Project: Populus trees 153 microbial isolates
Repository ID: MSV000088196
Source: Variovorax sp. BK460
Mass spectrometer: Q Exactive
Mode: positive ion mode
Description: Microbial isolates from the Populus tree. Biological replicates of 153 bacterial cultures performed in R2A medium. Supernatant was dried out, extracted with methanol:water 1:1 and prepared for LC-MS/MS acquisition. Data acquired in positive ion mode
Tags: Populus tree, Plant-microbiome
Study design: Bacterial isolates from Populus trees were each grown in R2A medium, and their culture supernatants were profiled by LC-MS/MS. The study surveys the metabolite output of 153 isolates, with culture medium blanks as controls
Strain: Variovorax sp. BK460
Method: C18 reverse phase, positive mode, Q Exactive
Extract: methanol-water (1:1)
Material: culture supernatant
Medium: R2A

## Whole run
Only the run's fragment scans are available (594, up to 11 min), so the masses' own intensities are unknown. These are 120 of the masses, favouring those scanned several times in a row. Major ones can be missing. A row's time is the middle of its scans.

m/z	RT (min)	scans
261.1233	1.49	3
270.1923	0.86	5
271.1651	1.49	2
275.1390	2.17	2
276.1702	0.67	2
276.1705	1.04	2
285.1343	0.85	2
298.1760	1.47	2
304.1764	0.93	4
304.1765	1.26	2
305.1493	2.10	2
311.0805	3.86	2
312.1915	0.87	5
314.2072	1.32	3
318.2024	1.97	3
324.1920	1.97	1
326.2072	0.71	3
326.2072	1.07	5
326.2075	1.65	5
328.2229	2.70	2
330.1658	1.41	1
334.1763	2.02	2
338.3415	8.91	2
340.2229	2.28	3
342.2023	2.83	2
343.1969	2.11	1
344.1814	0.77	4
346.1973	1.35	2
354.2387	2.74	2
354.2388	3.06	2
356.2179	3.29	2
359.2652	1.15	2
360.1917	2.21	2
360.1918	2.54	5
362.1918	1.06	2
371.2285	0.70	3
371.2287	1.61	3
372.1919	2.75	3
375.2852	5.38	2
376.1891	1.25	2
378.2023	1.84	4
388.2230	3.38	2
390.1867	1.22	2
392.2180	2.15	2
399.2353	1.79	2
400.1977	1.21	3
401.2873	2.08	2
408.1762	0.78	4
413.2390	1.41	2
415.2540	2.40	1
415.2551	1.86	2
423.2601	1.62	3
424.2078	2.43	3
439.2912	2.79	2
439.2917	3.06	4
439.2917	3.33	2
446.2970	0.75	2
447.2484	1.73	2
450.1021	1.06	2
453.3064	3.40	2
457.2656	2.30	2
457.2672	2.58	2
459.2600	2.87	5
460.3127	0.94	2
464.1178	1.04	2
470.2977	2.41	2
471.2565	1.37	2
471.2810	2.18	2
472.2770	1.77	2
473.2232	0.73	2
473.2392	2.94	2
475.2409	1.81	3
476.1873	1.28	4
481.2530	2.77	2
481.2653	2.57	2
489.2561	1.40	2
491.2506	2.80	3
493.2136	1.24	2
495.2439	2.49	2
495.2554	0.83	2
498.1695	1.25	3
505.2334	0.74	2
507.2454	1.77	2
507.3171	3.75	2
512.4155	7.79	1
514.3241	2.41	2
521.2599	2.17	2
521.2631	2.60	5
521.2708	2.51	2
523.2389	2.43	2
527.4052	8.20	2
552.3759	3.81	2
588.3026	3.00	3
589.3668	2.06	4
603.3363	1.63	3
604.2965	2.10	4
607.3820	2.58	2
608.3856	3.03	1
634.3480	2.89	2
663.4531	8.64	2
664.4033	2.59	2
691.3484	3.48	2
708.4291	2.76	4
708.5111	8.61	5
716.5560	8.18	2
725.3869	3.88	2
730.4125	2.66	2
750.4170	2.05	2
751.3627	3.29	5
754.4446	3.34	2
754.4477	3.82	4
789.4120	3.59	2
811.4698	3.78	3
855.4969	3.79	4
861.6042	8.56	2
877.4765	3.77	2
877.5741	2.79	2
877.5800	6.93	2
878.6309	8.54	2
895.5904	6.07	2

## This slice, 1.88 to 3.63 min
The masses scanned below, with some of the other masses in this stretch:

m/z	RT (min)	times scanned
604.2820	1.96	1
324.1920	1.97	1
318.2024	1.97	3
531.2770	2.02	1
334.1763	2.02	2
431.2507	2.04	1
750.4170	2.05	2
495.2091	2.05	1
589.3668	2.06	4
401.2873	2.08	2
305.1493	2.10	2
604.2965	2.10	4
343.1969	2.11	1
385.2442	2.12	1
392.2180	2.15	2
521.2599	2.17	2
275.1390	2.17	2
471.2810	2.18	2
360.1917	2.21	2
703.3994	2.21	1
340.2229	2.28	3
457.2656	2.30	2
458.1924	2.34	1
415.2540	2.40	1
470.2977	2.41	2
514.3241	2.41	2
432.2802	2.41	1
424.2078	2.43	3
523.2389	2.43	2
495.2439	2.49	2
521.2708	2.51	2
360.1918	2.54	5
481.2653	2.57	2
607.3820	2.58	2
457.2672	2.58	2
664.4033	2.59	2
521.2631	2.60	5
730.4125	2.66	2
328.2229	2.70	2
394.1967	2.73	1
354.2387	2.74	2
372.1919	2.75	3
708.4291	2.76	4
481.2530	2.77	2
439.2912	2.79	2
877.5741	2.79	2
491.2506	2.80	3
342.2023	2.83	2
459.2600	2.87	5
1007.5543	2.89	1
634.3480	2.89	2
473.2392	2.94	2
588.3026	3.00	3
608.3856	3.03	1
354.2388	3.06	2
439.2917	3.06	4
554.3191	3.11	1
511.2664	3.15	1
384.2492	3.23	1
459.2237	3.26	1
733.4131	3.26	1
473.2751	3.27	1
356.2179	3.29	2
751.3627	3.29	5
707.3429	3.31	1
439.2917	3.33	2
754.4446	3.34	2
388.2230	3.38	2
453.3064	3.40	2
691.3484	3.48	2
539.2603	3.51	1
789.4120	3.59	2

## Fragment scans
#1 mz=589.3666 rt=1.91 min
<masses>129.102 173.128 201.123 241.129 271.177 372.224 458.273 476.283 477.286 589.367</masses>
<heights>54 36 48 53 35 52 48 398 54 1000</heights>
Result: Ion C25H49N8O8+, likely [M+H]+ of C25H48N8O8; structure open.
Annotated peaks: 173.128 = C8H17N2O2+; 201.123 = C9H17N2O3+; 271.177 = C12H23N4O3+; 372.224 = C16H30N5O5+; 458.273 = C19H36N7O6+ (C6H13NO2 lost); 476.283 = C19H38N7O7+ (C6H11NO lost); 589.367 = C25H49N8O8+ precursor

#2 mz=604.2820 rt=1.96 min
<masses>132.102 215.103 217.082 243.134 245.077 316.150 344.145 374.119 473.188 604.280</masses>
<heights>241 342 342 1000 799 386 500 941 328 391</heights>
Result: Ion C25H42N5O12+, likely [M+H]+ of C25H41N5O12; structure open. Class: Carboxylic acids and derivatives.
Annotated peaks: 132.102 = C6H14NO2+; 215.103 = C9H15N2O4+; 217.082 = C8H13N2O5+; 243.134 = C11H19N2O4+; 245.077 = C9H13N2O6+; 316.150 = C13H22N3O6+; 344.145 = C14H22N3O7+; 374.119 = C14H20N3O9+; 473.188 = C19H29N4O10+ (C6H13NO2 lost); 604.280 = C25H42N5O12+ precursor

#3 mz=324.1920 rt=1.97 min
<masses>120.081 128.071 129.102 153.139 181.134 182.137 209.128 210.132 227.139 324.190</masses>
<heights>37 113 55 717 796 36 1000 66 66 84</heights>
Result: Ion C16H26N3O4+, likely [M+H]+ of C16H25N3O4; structure open. Class: Carboxylic acids and derivatives.
Annotated peaks: 128.071 = C6H10NO2+ (C10H16N2O2 lost); 153.139 = C9H17N2+ (C7H9NO4 lost); 181.134 = C10H17N2O+ (C6H9NO3 lost); 209.128 = C11H17N2O2+ (C5H9NO2 lost); 227.139 = C11H19N2O3+ (C5H7NO lost); 324.190 = C16H26N3O4+ precursor

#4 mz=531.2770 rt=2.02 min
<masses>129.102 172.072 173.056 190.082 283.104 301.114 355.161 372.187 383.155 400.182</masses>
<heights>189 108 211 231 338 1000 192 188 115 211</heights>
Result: Ion C22H39N6O9+, likely [M+H]+ of C22H38N6O9; structure open.
Annotated peaks: 172.072 = C6H10N3O3+; 173.056 = C6H9N2O4+; 190.082 = C6H12N3O4+; 283.104 = C11H15N4O5+; 301.114 = C11H17N4O6+; 355.161 = C15H23N4O6+ (C7H16N2O3 lost); 372.187 = C15H26N5O6+ (C7H13NO3 lost); 383.155 = C16H23N4O7+ (C6H16N2O2 lost); 400.182 = C16H26N5O7+ (C6H13NO2 lost)

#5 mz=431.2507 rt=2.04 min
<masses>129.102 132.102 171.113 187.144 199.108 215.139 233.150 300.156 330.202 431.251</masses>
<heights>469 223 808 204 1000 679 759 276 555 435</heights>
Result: Ion C19H35N4O7+, likely [M+H]+ of C19H34N4O7; structure open. Class: Polypeptides.
Annotated peaks: 132.102 = C6H14NO2+; 171.113 = C8H15N2O2+; 187.144 = C9H19N2O2+; 199.108 = C9H15N2O3+; 215.139 = C10H19N2O3+; 233.150 = C10H21N2O4+ (C9H14N2O3 lost); 300.156 = C13H22N3O5+ (C6H13NO2 lost); 330.202 = C15H28N3O5+ (C4H7NO2 lost); 431.251 = C19H35N4O7+ precursor

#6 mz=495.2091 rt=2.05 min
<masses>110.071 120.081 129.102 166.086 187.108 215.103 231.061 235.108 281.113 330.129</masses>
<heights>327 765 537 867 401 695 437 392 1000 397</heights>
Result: Ion C22H31N4O9+, likely [M+H]+ of C22H30N4O9; structure open. Class: Polypeptides.
Chance of each structure for C22H30N4O9 [M+H]+: CC(C)C(N)C(=O)NC(CC(=O)O)C(=O)NC(CC(=O)O)C(=O)NC(Cc1ccccc1)C(=O)O (in silico) 16%; something else 84%
Annotated peaks: 110.071 = C5H8N3+; 120.081 = C8H10N+; 166.086 = C9H12NO2+; 187.108 = C8H15N2O3+; 215.103 = C9H15N2O4+; 231.061 = C8H11N2O6+; 235.108 = C12H15N2O3+; 281.113 = C13H17N2O5+; 330.129 = C13H20N3O7+ (C9H11NO2 lost)

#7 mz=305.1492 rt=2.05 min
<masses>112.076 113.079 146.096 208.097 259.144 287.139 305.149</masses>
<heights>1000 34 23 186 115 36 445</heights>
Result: Ion C16H21N2O4+, likely [M+H]+ of C16H20N2O4; structure open. Class: Carboxylic acids and derivatives.
Chance of each structure for C16H20N2O4 [M+H]+: CC(=O)N1CCCC1C(=O)NC(Cc1ccccc1)C(=O)O 23%; CC(=O)NC(Cc1ccccc1)C(=O)N1CCCC1C(=O)O 4%; something else 73%
Annotated peaks: 112.076 = C6H10NO+ (C10H11NO3 lost); 208.097 = C11H14NO3+ (C5H7NO lost); 259.144 = C15H19N2O2+ (CH2O2 lost); 305.149 = C16H21N2O4+ precursor

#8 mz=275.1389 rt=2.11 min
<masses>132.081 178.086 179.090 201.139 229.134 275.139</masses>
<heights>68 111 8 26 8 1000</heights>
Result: Ion C15H19N2O3+, likely [M+H]+ of C15H18N2O3; structure open.
Chance of each structure for C15H18N2O3 [M+H]+: O=C(O)C1Cc2ccccc2CN1C(=O)C1CCCN1 16%; O=C(O)C1c2ccccc2CCN1C(=O)C1CCCN1 5%; O=C(O)C1CCCN1C(=O)C1Cc2ccccc2CN1 3%; something else 76%
Annotated peaks: 132.081 = C9H10N+ (C6H9NO3 lost); 178.086 = C10H12NO2+ (C5H7NO lost); 201.139 = C13H17N2+ (C2H2O3 lost); 229.134 = C14H17N2O+ (CH2O2 lost); 275.139 = C15H19N2O3+ precursor

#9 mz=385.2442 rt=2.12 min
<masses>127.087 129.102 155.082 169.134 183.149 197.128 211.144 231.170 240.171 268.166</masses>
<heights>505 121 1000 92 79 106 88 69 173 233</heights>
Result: Ion C18H33N4O5+, likely [M+H]+ of C18H32N4O5; structure open. Class: Polypeptides.
Annotated peaks: 127.087 = C6H11N2O+; 155.082 = C7H11N2O2+; 169.134 = C9H17N2O+; 183.149 = C10H19N2O+; 197.128 = C10H17N2O2+ (C8H16N2O3 lost); 211.144 = C11H19N2O2+ (C7H14N2O3 lost); 231.170 = C11H23N2O3+ (C7H10N2O2 lost); 240.171 = C12H22N3O2+ (C6H11NO3 lost); 268.166 = C13H22N3O3+ (C5H11NO2 lost)

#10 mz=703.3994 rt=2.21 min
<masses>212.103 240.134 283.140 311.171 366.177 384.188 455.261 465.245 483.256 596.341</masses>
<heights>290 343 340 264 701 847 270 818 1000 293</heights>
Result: No confident formula. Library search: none.

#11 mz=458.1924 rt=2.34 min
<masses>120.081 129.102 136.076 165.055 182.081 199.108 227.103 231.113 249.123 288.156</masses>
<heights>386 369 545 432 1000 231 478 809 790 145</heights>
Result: [M+H]+ of C23H27N3O7; a weak lead is Glu-Phe-Tyr, NC(CCC(=O)O)C(=O)NC(Cc1ccccc1)C(=O)NC(Cc1ccc(O)cc1)C(=O)O or something close to it. Class: Polypeptides.
Annotated peaks: 120.081 = C8H10N+; 136.076 = C8H10NO+; 165.055 = C9H9O3+; 182.081 = C9H12NO3+; 199.108 = C9H15N2O3+; 227.103 = C10H15N2O4+; 231.113 = C13H15N2O2+; 249.123 = C13H17N2O3+; 288.156 = C12H22N3O5+ (C11H6O2 lost)

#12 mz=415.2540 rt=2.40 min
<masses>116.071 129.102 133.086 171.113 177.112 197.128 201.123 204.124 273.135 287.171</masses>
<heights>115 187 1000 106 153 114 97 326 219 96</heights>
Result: Ion C19H35N4O6+, likely [M+H]+ of C19H34N4O6; structure open. This scan alone may not settle the call.
Annotated peaks: 116.071 = C5H10NO2+; 133.086 = C6H13O3+; 171.113 = C8H15N2O2+; 177.112 = C8H17O4+; 197.128 = C10H17N2O2+; 201.123 = C9H17N2O3+; 287.171 = C12H23N4O4+ (C7H12O2 lost)

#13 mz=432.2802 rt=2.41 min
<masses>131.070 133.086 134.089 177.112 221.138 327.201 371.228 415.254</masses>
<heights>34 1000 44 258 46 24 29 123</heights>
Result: Comes out with scan 12, and together they fit one molecule, C19H34N4O6, as [M+H]+ there and [M+NH4]+ here. Going by this scan only: C18H38O10, seen as [M+NH4]+; assigned to Nonaethylene glycol, OCCOCCOCCOCCOCCOCCOCCOCCOCCO. Class: Organooxygen compounds.
Chance of each structure for C18H38O10 [M+NH4]+: Nonaethylene glycol, OCCOCCOCCOCCOCCOCCOCCOCCOCCO 92%; something else 8%
Annotated peaks: 133.086 = C6H13O3+ (piece *CCOCCOCCO); 177.112 = C8H17O4+ (piece *CCOCCOCCOCCO); 221.138 = C10H21O5+ (piece *CCOCCOCCOCCOCCO); 415.254 = C18H39O10+ (NH3 lost)

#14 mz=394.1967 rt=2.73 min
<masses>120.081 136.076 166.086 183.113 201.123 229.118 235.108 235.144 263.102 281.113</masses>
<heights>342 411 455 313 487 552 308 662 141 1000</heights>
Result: [M+H]+ of C19H27N3O6; a weak lead is Leu-Asp-Phe, CC(C)CC(N)C(=O)NC(CC(=O)O)C(=O)NC(Cc1ccccc1)C(=O)O or something close to it.
Annotated peaks: 120.081 = C8H10N+; 136.076 = C8H10NO+; 166.086 = C9H12NO2+; 183.113 = C9H15N2O2+; 201.123 = C9H17N2O3+ (C10H11NO3 lost); 229.118 = C10H17N2O4+ (C9H11NO2 lost); 235.108 = C12H15N2O3+ (C7H13NO3 lost); 235.144 = C13H19N2O2+ (C6H9NO4 lost); 263.102 = C13H15N2O4+ (C6H13NO2 lost); 281.113 = C13H17N2O5+ (C6H11NO lost)

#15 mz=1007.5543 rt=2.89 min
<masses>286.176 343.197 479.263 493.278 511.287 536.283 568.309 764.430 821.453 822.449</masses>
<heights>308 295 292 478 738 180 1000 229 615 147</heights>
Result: No confident formula. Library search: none.

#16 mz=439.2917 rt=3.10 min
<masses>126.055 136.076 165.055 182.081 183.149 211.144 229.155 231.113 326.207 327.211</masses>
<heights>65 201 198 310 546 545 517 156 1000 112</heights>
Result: Ion C22H39N4O5+, likely [M+H]+ of C22H38N4O5; structure open. Class: Polypeptides.
Chance of each structure for C22H38N4O5 [M+H]+: CC(C)CC(N)C(=O)N1CCCC1C(=O)N1CCCC1C(=O)NC(CC(C)C)C(=O)O 9%; CCC(C)C(N)C(=O)N1CCCC1C(=O)N1CCCC1C(=O)NC(CC(C)C)C(=O)O (in silico) 7%; CCC(C)C(NC(=O)C1CCCN1C(=O)C1CCCN1C(=O)C(N)CC(C)C)C(=O)O (in silico) 4%; CCC(C)C(N)C(=O)N1CCCC1C(=O)N1CCCC1C(=O)NC(C(=O)O)C(C)CC (in silico) 4%; something else 76%
Annotated peaks: 126.055 = C6H8NO2+; 136.076 = C8H10NO+; 165.055 = C9H9O3+; 182.081 = C9H12NO3+; 183.149 = C10H19N2O+; 211.144 = C11H19N2O2+; 229.155 = C11H21N2O3+; 231.113 = C13H15N2O2+; 326.207 = C16H28N3O4+ (C6H11NO lost)

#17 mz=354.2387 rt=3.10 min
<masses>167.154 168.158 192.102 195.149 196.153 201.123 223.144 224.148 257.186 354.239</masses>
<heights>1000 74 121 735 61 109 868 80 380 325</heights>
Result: Ion C18H32N3O4+, likely [M+H]+ of C18H31N3O4; structure open. Class: Carboxylic acids and derivatives.
Annotated peaks: 167.154 = C10H19N2+ (C8H13NO4 lost); 192.102 = C11H14NO2+ (C7H18N2O2 lost); 195.149 = C11H19N2O+ (C7H13NO3 lost); 201.123 = C9H17N2O3+ (C9H15NO lost); 223.144 = C12H19N2O2+ (C6H13NO2 lost); 257.186 = C13H25N2O3+ (C5H7NO lost); 354.239 = C18H32N3O4+ precursor

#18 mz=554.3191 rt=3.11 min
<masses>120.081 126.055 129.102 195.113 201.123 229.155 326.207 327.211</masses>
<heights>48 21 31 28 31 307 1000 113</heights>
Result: Ion C26H44N5O8+, likely [M+H]+ of C26H43N5O8; structure open. Class: Polypeptides.
Chance of each structure for C26H43N5O8 [M+H]+: CCC(C)C(NC(=O)C1CCCN1C(=O)C1CCCN1C(=O)C(NC(=O)C(N)CC(=O)O)C(C)CC)C(=O)O (in silico) 8%; CCC(C)C(NC(=O)C(N)CC(=O)O)C(=O)N1CCCC1C(=O)N1CCCC1C(=O)NC(CC(C)C)C(=O)O (in silico) 3%; something else 89%
Annotated peaks: 120.081 = C8H10N+; 229.155 = C11H21N2O3+; 326.207 = C16H28N3O4+

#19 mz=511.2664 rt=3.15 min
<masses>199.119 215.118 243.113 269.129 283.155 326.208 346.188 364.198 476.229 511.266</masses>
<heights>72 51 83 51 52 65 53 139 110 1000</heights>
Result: Ion C26H35N6O5+, likely [M+H]+ of C26H34N6O5; structure open. Class: Polypeptides.
Annotated peaks: 199.119 = C8H15N4O2+; 215.118 = C13H15N2O+; 243.113 = C14H15N2O2+; 269.129 = C16H17N2O2+; 326.208 = C16H28N3O4+ (C10H7N3O lost); 346.188 = C17H24N5O3+ (C9H11NO2 lost); 364.198 = C17H26N5O4+ (C9H9NO lost); 476.229 = C26H30N5O4+ (H2O + NH3 lost); 511.266 = C26H35N6O5+ precursor

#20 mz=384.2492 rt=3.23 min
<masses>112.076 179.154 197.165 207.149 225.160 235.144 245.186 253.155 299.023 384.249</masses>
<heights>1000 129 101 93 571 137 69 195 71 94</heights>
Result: Ion C19H34N3O5+, likely [M+H]+ of C19H33N3O5; structure open. Class: Carboxylic acids and derivatives.
Annotated peaks: 112.076 = C6H10NO+; 179.154 = C11H19N2+; 197.165 = C11H21N2O+ (C8H13NO4 lost); 207.149 = C12H19N2O+ (C7H15NO4 lost); 225.160 = C12H21N2O2+ (C7H13NO3 lost); 235.144 = C13H19N2O2+ (C6H15NO3 lost); 245.186 = C12H25N2O3+ (C7H9NO2 lost); 253.155 = C13H21N2O3+ (C6H13NO2 lost); 384.249 = C19H34N3O5+ precursor

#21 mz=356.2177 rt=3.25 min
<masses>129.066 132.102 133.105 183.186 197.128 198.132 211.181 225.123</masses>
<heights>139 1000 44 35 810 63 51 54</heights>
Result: Ion C17H30N3O5+, likely [M+H]+ of C17H29N3O5; structure open.
Annotated peaks: 129.066 = C5H9N2O2+; 132.102 = C6H14NO2+; 197.128 = C10H17N2O2+ (C7H13NO3 lost); 211.181 = C12H23N2O+ (C5H7NO4 lost); 225.123 = C11H17N2O3+ (C6H13NO2 lost)

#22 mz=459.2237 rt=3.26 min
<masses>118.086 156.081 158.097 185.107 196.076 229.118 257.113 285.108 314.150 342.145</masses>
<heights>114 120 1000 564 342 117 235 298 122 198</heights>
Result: Ion C23H31N4O6+, likely [M+H]+ of C23H30N4O6; structure open. Class: Carboxylic acids and derivatives.
Annotated peaks: 118.086 = C5H12NO2+; 156.081 = C11H10N+; 158.097 = C11H12N+; 185.107 = C12H13N2+; 196.076 = C13H10NO+; 229.118 = C10H17N2O4+; 257.113 = C11H17N2O5+; 285.108 = C12H17N2O6+ (C11H14N2 lost); 314.150 = C17H20N3O3+ (C6H11NO3 lost); 342.145 = C18H20N3O4+ (C5H11NO2 lost)

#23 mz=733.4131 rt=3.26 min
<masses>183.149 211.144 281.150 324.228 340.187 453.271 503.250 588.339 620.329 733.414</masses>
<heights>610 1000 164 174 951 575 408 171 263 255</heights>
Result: Ion C36H57N6O10+, likely [M+H]+ of C36H56N6O10; structure open. Class: Polypeptides.
Annotated peaks: 183.149 = C10H19N2O+; 211.144 = C11H19N2O2+; 281.150 = C14H21N2O4+; 324.228 = C17H30N3O3+; 340.187 = C16H26N3O5+; 503.250 = C25H35N4O7+; 588.339 = C30H46N5O7+ (C6H11NO3 lost); 620.329 = C30H46N5O9+ (C6H11NO lost); 733.414 = C36H57N6O10+ precursor

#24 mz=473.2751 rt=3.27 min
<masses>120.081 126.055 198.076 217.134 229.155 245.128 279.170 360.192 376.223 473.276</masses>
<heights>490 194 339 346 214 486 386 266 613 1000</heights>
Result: Ion C25H37N4O5+, likely [M+H]+ of C25H36N4O5; structure open. Class: Polypeptides.
Chance of each structure for C25H36N4O5 [M+H]+: CCC(C)C(NC(=O)C(Cc1ccccc1)NC(=O)C1CCCN1C(=O)C1CCCN1)C(=O)O (in silico) 6%; CC(C)CC(NC(=O)C(Cc1ccccc1)NC(=O)C1CCCN1C(=O)C1CCCN1)C(=O)O (in silico) 5%; something else 89%
Annotated peaks: 120.081 = C8H10N+; 126.055 = C6H8NO2+; 198.076 = C9H12NO4+; 217.134 = C13H17N2O+; 229.155 = C11H21N2O3+; 245.128 = C14H17N2O2+; 279.170 = C15H23N2O3+ (C10H14N2O2 lost); 360.192 = C19H26N3O4+ (C6H11NO lost); 376.223 = C20H30N3O4+ (C5H7NO lost); 473.276 = C25H37N4O5+ precursor

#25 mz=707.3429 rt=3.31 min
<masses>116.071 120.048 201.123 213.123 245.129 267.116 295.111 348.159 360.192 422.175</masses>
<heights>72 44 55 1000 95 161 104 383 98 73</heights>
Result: Ion C33H51N6O9S+, likely [M+H]+ of C33H50N6O9S; structure open. Class: Polypeptides.
Chance of each structure for C33H50N6O9S [M+H]+: CC(C)C(NC(=O)C(N)C(C)O)C(=O)NC(CCS(C)=O)C(=O)NC(Cc1ccccc1)C(=O)N1CCCC1C(=O)N1CCCC1C(=O)O (in silico) 11%; something else 89%
Annotated peaks: 116.071 = C5H10NO2+; 120.048 = C4H10NOS+; 201.123 = C9H17N2O3+; 213.123 = C10H17N2O3+; 245.129 = C14H17N2O2+; 422.175 = C20H28N3O5S+

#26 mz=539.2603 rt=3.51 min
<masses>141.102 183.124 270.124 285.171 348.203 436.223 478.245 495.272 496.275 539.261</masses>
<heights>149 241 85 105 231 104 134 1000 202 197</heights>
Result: Ion C27H35N6O6+, likely [M+H]+ of C27H34N6O6; structure open. Class: Carboxylic acids and derivatives.
Annotated peaks: 141.102 = C7H13N2O+; 183.124 = C8H15N4O+; 270.124 = C15H16N3O2+; 348.203 = C17H26N5O3+ (C10H9NO3 lost); 436.223 = C25H30N3O4+ (C2H5N3O2 lost); 478.245 = C26H32N5O4+ (CH3NO2 lost); 495.272 = C26H35N6O4+ (CO2 lost); 539.261 = C27H35N6O6+ precursor

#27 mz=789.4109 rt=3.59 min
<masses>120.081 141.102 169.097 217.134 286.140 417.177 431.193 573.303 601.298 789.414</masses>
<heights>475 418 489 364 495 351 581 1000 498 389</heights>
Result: Best ion formula, uncertain: C37H57N8O11+.
Annotated peaks: 120.081 = C8H10N+; 141.102 = C7H13N2O+; 169.097 = C8H13N2O2+; 217.134 = C13H17N2O+; 286.140 = C12H20N3O5+; 601.298 = C29H41N6O8+ (C8H16N2O3 lost); 789.414 = C37H57N8O11+ precursor

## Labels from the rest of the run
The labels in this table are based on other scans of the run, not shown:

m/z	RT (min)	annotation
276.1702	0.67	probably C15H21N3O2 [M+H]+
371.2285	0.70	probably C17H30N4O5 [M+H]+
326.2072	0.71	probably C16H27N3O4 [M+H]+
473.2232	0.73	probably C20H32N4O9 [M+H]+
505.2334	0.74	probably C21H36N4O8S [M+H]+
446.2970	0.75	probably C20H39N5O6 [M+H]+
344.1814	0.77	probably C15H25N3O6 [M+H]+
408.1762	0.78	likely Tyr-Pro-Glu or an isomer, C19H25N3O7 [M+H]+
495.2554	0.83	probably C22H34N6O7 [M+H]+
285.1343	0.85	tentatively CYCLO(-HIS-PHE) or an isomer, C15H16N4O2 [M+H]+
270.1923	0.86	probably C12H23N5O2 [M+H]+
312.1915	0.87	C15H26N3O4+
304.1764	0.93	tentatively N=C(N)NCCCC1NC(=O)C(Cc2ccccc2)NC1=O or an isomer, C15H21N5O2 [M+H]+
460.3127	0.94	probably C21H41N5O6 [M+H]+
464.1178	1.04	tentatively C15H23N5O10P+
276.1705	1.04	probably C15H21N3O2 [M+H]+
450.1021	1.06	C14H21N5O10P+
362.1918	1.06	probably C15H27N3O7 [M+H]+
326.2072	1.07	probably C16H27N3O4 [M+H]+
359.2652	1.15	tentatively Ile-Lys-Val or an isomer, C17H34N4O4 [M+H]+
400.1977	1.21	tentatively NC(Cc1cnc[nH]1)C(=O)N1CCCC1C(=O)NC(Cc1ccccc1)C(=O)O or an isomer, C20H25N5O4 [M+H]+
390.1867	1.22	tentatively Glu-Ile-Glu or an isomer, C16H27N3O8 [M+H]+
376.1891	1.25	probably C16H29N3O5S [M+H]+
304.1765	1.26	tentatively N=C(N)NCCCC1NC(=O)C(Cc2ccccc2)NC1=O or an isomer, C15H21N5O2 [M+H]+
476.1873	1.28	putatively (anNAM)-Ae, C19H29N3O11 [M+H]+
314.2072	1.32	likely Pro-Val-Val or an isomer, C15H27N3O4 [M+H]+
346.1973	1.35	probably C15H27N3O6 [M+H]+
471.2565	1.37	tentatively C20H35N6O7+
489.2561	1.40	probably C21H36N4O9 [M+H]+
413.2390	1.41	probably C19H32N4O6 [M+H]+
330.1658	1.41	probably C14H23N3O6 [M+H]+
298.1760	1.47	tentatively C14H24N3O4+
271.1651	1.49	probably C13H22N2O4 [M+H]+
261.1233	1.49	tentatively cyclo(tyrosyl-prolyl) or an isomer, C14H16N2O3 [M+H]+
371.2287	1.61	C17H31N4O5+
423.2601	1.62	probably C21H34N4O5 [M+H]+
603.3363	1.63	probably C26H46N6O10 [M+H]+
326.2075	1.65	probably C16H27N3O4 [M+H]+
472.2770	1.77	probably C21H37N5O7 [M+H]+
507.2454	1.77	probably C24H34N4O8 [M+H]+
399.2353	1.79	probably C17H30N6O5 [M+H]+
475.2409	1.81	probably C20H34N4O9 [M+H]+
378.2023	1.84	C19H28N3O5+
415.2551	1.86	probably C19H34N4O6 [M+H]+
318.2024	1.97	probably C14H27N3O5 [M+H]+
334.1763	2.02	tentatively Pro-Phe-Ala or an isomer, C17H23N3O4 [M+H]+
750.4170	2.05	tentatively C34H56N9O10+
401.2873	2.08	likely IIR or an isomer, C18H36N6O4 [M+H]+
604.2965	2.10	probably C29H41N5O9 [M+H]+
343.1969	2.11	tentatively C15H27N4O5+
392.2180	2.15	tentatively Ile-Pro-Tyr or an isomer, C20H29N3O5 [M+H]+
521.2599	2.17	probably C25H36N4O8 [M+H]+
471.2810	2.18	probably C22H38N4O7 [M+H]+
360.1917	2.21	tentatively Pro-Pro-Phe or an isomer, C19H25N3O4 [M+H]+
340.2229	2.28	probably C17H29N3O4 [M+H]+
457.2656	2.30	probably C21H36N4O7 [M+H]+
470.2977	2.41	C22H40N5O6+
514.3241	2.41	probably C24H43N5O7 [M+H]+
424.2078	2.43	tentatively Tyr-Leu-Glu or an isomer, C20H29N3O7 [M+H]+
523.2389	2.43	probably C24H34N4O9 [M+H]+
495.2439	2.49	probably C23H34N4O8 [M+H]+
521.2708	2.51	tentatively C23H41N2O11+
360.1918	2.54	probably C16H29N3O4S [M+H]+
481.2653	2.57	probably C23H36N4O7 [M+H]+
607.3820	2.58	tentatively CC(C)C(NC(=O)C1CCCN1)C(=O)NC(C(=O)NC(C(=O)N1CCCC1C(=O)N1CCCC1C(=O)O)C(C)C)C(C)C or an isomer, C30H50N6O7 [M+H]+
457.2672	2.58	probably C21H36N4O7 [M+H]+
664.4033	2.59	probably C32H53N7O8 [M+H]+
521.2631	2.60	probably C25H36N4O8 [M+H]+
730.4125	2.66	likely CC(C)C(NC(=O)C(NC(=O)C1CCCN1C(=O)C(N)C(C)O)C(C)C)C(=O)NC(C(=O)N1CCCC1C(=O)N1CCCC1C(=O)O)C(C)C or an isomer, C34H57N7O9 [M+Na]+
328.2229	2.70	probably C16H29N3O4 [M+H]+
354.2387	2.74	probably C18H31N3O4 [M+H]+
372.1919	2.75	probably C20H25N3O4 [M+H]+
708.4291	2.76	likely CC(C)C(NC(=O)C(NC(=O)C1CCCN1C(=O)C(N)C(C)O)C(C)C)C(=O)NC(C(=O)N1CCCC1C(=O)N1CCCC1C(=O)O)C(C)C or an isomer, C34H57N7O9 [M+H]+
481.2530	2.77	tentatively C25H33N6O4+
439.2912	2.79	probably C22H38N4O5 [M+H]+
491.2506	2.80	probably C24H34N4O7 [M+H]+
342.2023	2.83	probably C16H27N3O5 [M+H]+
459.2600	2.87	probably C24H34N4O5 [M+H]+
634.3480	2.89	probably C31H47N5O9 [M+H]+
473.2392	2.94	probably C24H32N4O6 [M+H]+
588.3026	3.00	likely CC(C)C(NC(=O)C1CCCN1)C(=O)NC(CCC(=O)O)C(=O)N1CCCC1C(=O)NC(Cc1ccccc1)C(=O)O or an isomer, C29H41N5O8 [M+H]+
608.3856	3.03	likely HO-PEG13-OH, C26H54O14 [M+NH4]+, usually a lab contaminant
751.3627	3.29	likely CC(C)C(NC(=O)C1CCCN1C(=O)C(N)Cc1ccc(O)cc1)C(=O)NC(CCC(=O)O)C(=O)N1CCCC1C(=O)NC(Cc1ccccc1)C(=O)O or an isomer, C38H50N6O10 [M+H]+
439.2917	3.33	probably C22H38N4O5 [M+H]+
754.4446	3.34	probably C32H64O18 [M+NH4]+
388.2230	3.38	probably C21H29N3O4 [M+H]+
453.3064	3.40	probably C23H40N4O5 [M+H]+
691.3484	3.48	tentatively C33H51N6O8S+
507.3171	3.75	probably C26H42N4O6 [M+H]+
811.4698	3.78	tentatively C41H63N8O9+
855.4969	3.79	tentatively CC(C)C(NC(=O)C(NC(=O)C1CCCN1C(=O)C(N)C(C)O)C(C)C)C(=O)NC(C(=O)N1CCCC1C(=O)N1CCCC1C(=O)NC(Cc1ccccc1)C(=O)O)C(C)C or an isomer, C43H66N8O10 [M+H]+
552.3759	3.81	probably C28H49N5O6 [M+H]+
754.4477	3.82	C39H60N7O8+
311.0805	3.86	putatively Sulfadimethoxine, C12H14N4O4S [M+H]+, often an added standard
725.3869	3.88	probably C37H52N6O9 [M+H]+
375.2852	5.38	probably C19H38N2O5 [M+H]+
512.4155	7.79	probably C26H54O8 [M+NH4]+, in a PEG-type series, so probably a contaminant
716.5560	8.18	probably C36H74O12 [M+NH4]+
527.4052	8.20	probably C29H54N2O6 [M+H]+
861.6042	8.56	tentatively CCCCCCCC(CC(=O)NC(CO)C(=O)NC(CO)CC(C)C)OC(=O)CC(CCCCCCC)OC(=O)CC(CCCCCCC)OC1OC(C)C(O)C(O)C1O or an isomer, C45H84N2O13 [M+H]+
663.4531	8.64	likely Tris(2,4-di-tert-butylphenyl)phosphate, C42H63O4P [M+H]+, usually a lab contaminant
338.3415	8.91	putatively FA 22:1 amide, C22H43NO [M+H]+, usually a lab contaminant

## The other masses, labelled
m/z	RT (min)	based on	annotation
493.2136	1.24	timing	probably [M+NH4]+ of the molecule that gives 476.1873 (putatively (anNAM)-Ae)
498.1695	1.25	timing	probably [M+Na]+ of the molecule that gives 476.1873 (putatively (anNAM)-Ae)
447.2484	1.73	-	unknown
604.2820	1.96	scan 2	probably C25H41N5O12 [M+H]+
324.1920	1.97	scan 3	probably C16H25N3O4 [M+H]+
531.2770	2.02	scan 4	probably C22H38N6O9 [M+H]+
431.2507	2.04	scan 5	probably C19H34N4O7 [M+H]+
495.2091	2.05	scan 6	probably C22H30N4O9 [M+H]+
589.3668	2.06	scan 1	probably C25H48N8O8 [M+H]+
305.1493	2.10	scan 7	probably C16H20N2O4 [M+H]+
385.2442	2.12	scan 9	probably C18H32N4O5 [M+H]+
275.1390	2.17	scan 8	probably C15H18N2O3 [M+H]+
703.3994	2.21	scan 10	unknown
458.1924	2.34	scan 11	tentatively Glu-Phe-Tyr or an isomer, C23H27N3O7 [M+H]+
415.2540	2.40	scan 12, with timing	probably C19H34N4O6 [M+H]+, though it may just be [M+H]+ of the molecule that gives 432.2802 (Nonaethylene glycol), usually a lab contaminant
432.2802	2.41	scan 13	Nonaethylene glycol, C18H38O10 [M+NH4]+, usually a lab contaminant
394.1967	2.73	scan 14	tentatively Leu-Asp-Phe or an isomer, C19H27N3O6 [M+H]+
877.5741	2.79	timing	probably [2M+H]+ of the molecule that gives 439.2912 (C22H38N4O5)
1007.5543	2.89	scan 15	unknown
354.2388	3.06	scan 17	probably C18H31N3O4 [M+H]+
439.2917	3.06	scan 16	probably C22H38N4O5 [M+H]+
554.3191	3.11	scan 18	probably C26H43N5O8 [M+H]+
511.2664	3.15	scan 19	probably C26H34N6O5 [M+H]+
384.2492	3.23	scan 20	probably C19H33N3O5 [M+H]+
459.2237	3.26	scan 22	probably C23H30N4O6 [M+H]+
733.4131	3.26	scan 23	probably C36H56N6O10 [M+H]+
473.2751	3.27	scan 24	probably C25H36N4O5 [M+H]+
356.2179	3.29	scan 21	probably C17H29N3O5 [M+H]+
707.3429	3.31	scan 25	probably C33H50N6O9S [M+H]+
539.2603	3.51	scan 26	probably C27H34N6O6 [M+H]+
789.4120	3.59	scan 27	tentatively C37H57N8O11+
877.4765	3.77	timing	probably [M+Na]+ of the molecule that gives 855.4969 (C43H66N8O10)
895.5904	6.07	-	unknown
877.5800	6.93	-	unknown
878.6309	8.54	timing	probably [M+NH4]+ of the molecule that gives 861.6042 (C45H84N2O13)
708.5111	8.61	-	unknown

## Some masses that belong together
- At 1.28 min, 3 masses probably come from one molecule, putatively (anNAM)-Ae (C19H29N3O11): 476.1873 [M+H]+, 498.1695 [M+Na]+ and 493.2136 [M+NH4]+.
- At 2.79 min, 2 masses probably come from one molecule, C22H38N4O5: 439.2912 [M+H]+ and 877.5741 [2M+H]+.
- At 3.79 min, 2 masses probably come from one molecule, tentatively CC(C)C(NC(=O)C(NC(=O)C1CCCN1C(=O)C(N)C(C)O)C(C)C)C(=O)NC(C(=O)N1CCCC1C(=O)N1CCCC1C(=O)NC(Cc1ccccc1)C(=O)O)C(C)C or an isomer (C43H66N8O10): 855.4969 [M+H]+ and 877.4765 [M+Na]+.
- At 8.56 min, 2 masses probably come from one molecule, tentatively CCCCCCCC(CC(=O)NC(CO)C(=O)NC(CO)CC(C)C)OC(=O)CC(CCCCCCC)OC(=O)CC(CCCCCCC)OC1OC(C)C(O)C(O)C1O or an isomer (C45H84N2O13): 861.6042 [M+H]+ and 878.6309 [M+NH4]+.